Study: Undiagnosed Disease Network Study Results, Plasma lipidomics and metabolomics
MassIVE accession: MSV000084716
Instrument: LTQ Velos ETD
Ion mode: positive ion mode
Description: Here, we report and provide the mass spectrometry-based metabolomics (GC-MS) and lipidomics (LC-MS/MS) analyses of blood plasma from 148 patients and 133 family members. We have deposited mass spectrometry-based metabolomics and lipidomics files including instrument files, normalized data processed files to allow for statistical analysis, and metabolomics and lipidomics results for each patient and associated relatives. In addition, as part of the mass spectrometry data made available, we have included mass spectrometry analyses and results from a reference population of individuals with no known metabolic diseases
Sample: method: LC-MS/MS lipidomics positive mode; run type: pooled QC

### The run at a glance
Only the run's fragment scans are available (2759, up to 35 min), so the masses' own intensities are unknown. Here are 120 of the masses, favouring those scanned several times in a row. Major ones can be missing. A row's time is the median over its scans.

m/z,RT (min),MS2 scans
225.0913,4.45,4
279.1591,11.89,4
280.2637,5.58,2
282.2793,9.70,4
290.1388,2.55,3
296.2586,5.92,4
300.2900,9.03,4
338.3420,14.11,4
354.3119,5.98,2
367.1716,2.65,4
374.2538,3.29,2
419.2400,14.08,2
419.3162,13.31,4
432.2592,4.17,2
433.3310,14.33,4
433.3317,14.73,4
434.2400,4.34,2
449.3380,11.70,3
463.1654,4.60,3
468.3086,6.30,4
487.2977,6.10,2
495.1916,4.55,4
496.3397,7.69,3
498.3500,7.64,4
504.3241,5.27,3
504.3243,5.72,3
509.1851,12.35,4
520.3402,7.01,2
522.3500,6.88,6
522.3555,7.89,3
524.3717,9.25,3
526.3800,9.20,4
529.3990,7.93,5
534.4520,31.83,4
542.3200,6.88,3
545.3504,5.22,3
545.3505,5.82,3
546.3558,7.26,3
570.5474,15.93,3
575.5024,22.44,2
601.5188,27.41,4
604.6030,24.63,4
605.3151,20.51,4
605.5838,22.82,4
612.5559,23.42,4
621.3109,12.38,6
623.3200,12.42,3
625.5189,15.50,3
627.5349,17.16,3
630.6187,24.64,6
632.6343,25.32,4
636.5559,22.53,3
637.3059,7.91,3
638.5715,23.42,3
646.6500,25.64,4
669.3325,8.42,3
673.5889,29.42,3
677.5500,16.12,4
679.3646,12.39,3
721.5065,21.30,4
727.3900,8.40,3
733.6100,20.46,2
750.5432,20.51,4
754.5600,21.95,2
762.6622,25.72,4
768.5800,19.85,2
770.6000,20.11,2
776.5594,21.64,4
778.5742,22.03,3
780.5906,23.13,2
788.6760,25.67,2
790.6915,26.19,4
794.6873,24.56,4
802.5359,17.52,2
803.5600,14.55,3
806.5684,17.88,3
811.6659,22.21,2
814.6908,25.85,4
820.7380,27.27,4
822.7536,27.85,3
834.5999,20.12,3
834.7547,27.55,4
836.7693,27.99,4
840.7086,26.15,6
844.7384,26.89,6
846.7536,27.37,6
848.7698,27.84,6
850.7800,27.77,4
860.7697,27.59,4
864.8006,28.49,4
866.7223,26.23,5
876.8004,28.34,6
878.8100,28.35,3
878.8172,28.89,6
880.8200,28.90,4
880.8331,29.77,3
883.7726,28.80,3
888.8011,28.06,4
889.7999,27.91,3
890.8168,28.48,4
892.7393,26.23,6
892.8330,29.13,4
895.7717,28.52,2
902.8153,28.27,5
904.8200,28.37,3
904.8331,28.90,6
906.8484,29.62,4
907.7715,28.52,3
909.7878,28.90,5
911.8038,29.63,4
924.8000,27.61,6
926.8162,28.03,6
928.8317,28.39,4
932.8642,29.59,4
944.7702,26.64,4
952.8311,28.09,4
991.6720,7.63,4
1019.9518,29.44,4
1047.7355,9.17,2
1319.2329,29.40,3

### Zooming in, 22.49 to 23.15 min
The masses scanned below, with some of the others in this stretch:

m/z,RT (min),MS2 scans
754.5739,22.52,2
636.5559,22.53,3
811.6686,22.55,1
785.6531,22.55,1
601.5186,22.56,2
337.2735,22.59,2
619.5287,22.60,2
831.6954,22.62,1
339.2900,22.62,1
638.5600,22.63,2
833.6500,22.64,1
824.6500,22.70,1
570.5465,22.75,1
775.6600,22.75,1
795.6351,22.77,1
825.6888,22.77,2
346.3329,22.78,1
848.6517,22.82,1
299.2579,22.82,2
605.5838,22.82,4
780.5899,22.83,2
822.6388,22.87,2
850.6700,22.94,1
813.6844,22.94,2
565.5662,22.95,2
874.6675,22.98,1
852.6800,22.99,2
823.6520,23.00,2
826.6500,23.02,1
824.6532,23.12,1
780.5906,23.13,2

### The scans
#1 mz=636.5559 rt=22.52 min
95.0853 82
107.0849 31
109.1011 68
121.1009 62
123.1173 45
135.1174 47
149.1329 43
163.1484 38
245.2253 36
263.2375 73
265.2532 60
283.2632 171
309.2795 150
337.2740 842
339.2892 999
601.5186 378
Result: DG 18:1_18:2, C39H70O5, [M+NH4]+; diacylglycerol by its class-specific fragments.
Annotated peaks:
95.0853: C7H11+
109.1011: C8H13+
121.1009: C9H13+
123.1173: C9H15+
135.1174: C10H15+
149.1329: C11H17+
263.2375: C18H31O+
265.2532: C18H33O+
283.2632: C18H35O2+
309.2795: C20H37O2+
337.2740: C21H37O3+
339.2892: C21H39O3+
601.5186: C39H69O4+ (H2O + NH3 lost)

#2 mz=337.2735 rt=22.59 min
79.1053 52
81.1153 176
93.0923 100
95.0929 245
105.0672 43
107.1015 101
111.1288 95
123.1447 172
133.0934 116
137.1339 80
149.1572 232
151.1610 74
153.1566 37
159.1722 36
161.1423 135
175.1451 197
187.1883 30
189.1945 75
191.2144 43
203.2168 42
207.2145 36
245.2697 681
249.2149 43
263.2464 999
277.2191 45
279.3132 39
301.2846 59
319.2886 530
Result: Ion formula probably C21H37O3+. A better scan would help confirm this.

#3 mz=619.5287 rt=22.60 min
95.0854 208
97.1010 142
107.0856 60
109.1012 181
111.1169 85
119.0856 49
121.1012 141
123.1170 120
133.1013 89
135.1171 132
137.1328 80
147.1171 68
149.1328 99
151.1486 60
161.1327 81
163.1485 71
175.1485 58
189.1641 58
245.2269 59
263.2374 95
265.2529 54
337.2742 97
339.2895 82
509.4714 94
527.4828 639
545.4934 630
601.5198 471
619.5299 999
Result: Comes out with scan 1, and together they fit one molecule, C39H70O5, as [M+NH4]+ there and [M+H]+ here. That would make the ion C39H71O5+.
Annotated peaks:
95.0854: C7H11+
97.1010: C7H13+
107.0856: C8H11+
109.1012: C8H13+
111.1169: C8H15+
119.0856: C9H11+
121.1012: C9H13+
123.1170: C9H15+
133.1013: C10H13+
135.1171: C10H15+
137.1328: C10H17+
147.1171: C11H15+
149.1328: C11H17+
151.1486: C11H19+
161.1327: C12H17+
163.1485: C12H19+
175.1485: C13H19+
189.1641: C14H21+
245.2269: C18H29+
263.2374: C18H31O+
265.2529: C18H33O+
337.2742: C21H37O3+
339.2895: C21H39O3+
509.4714: C36H61O+
527.4828: C36H63O2+ (C3H8O3 lost)
545.4934: C36H65O3+ (C3H6O2 lost)
601.5198: C39H69O4+ (H2O lost)
619.5299: precursor

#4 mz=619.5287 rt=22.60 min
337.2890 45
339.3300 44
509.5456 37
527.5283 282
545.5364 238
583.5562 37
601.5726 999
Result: Appears at about the same time as scan 1, and the two masses fit one molecule, C39H70O5, as [M+NH4]+ there and [M+H]+ here. Without that clue: Likely inorganic or metal-containing ion.

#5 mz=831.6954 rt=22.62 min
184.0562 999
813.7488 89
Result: Ion formula probably C47H96N2O7P+. A better scan would help confirm this.

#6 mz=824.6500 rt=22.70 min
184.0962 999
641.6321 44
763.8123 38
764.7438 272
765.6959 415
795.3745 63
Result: Likely the lipid PC O-40:4 (C48H90NO7P, [M+H]+). A better scan would help confirm this.
Annotated peaks:
184.0962: C9H14NO3+

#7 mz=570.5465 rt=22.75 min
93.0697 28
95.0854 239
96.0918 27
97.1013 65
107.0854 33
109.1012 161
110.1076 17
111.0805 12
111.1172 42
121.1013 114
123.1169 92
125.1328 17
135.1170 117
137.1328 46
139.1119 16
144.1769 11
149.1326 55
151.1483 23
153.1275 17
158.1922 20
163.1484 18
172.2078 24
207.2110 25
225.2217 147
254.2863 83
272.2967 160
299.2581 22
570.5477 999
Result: Ion formula probably C35H72NO4+. A better scan would help confirm this.
Annotated peaks:
93.0697: C7H9+
95.0854: C7H11+
97.1013: C7H13+
107.0854: C8H11+
109.1012: C8H13+
111.0805: C7H11O+
111.1172: C8H15+
121.1013: C9H13+
123.1169: C9H15+
125.1328: C9H17+
135.1170: C10H15+
137.1328: C10H17+
139.1119: C9H15O+
149.1326: C11H17+
151.1483: C11H19+
153.1275: C10H17O+
163.1484: C12H19+
207.2110: C15H27+
225.2217: C15H29O+
299.2581: C18H35O3+
570.5477: precursor

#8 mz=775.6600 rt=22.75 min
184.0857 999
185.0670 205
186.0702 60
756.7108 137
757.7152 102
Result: A weak lead: PE-Cer 42:1;O2, C44H89N2O6P, [M+H]+. What was isolated is the M+2 isotope of that ion.

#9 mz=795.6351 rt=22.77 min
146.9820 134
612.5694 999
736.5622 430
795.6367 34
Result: Likely formula C44H89N2O6P ([M+Na]+, ion C44H89N2NaO6P+). Likely class: Sphingolipids.
Annotated peaks:
146.9820: C2H5NaO4P+
736.5622: C41H80NNaO6P+ (C3H9N lost)
795.6367: precursor

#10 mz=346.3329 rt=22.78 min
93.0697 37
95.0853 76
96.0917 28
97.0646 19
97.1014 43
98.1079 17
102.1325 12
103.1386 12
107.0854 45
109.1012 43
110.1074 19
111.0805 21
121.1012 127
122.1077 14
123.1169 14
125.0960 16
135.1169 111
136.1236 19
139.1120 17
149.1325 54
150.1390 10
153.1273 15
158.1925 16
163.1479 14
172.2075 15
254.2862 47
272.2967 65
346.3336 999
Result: Small ions: 139.1120 C9H15O+, 135.1169 C10H15+, 125.0960 C8H13O+, 123.1169 C9H15+, 121.1012 C9H13+, 111.0805 C7H11O+, 109.1012 C8H13+, 107.0854 C8H11+, 97.1014 C7H13+, 95.0853 C7H11+, 93.0697 C7H9+. Candidate ion formulas, none certain: C20H44NO3+ 0.21. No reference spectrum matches.

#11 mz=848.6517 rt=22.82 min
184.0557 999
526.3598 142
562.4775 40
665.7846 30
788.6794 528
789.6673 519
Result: Ion formula C50H91NO7P+; adduct and structure open. A better scan would help confirm this.

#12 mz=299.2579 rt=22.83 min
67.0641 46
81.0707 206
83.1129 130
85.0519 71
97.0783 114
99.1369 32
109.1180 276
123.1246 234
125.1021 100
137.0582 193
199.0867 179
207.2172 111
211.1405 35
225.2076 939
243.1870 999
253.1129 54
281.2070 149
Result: Ion formula probably C18H35O3+.

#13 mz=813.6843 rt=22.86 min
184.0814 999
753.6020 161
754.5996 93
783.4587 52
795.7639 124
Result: Ion formula probably C47H94N2O6P+. A better scan would help confirm this.

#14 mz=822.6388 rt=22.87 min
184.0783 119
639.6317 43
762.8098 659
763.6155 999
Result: Ion formula probably C48H89NO7P+. A better scan would help confirm this. Some main peaks are unassigned, so the spectrum may be mixed.

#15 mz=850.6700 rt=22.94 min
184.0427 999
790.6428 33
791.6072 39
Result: Ion formula probably C50H93NO7P+. A better scan would help confirm this.

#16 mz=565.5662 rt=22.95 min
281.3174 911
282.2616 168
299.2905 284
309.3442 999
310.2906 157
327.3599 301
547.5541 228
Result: Ion formula C36H73N2O2+; adduct and structure open. A better scan would help confirm this. Some main peaks are unassigned, so the spectrum may be mixed.

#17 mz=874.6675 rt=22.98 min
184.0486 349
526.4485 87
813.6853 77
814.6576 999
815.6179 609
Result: Ion formula probably C52H93NO7P+. A better scan would help confirm this.

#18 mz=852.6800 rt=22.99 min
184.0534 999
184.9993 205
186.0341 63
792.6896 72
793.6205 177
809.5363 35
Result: Ion formula probably C50H95NO7P+. A better scan would help confirm this.

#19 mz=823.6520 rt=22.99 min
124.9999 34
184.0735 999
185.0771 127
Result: A weak lead: PC 36:0;O, C44H88NO9P, [M+NH4]+.
Annotated peaks:
184.0735: C5H15NO4P+

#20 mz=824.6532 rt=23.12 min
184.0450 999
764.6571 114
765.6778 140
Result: Ion formula probably C48H91NO7P+. A better scan would help confirm this.

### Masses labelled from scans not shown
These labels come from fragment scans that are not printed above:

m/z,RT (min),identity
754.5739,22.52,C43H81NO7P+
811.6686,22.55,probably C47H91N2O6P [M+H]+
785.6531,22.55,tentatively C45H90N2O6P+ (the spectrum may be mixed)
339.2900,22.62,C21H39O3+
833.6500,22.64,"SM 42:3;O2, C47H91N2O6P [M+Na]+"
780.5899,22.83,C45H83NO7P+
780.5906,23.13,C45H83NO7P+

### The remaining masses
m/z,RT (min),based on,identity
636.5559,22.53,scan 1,"DG 18:1_18:2, C39H70O5 [M+NH4]+"
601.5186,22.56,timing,probably [M+H-H2O]+ of the molecule that gives 636.5559 (DG 18:1_18:2)
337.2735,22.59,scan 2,tentatively C21H37O3+
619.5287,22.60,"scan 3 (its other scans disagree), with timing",probably [M+H]+ of the molecule that gives 636.5559 (DG 18:1_18:2)
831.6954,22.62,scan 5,tentatively C47H96N2O7P+
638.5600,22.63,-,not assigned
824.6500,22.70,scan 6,"likely PC O-40:4, C48H90NO7P [M+H]+"
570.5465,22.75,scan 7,tentatively C35H72NO4+
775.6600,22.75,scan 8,perhaps an isotope peak of C44H90N2O6P+
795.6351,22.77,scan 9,probably C44H89N2O6P [M+Na]+
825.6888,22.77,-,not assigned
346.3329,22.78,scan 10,not assigned
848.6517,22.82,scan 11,probably C50H91NO7P+
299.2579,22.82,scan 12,tentatively C18H35O3+
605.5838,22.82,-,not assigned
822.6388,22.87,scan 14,tentatively C48H89NO7P+ (the spectrum may be mixed)
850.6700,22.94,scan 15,tentatively C50H93NO7P+
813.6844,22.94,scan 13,tentatively C47H94N2O6P+
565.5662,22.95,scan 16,probably C36H73N2O2+ (the spectrum may be mixed)
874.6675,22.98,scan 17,tentatively C52H93NO7P+
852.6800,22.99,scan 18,tentatively C50H95NO7P+
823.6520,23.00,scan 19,"tentatively PC 36:0;O, C44H88NO9P [M+NH4]+"
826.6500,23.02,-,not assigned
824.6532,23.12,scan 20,tentatively C48H91NO7P+

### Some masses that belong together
- At 22.53 min, 3 masses probably come from one molecule, DG 18:1_18:2 (C39H70O5): 636.5559 [M+NH4]+, 619.5287 [M+H]+ and 601.5186 [M+H-H2O]+.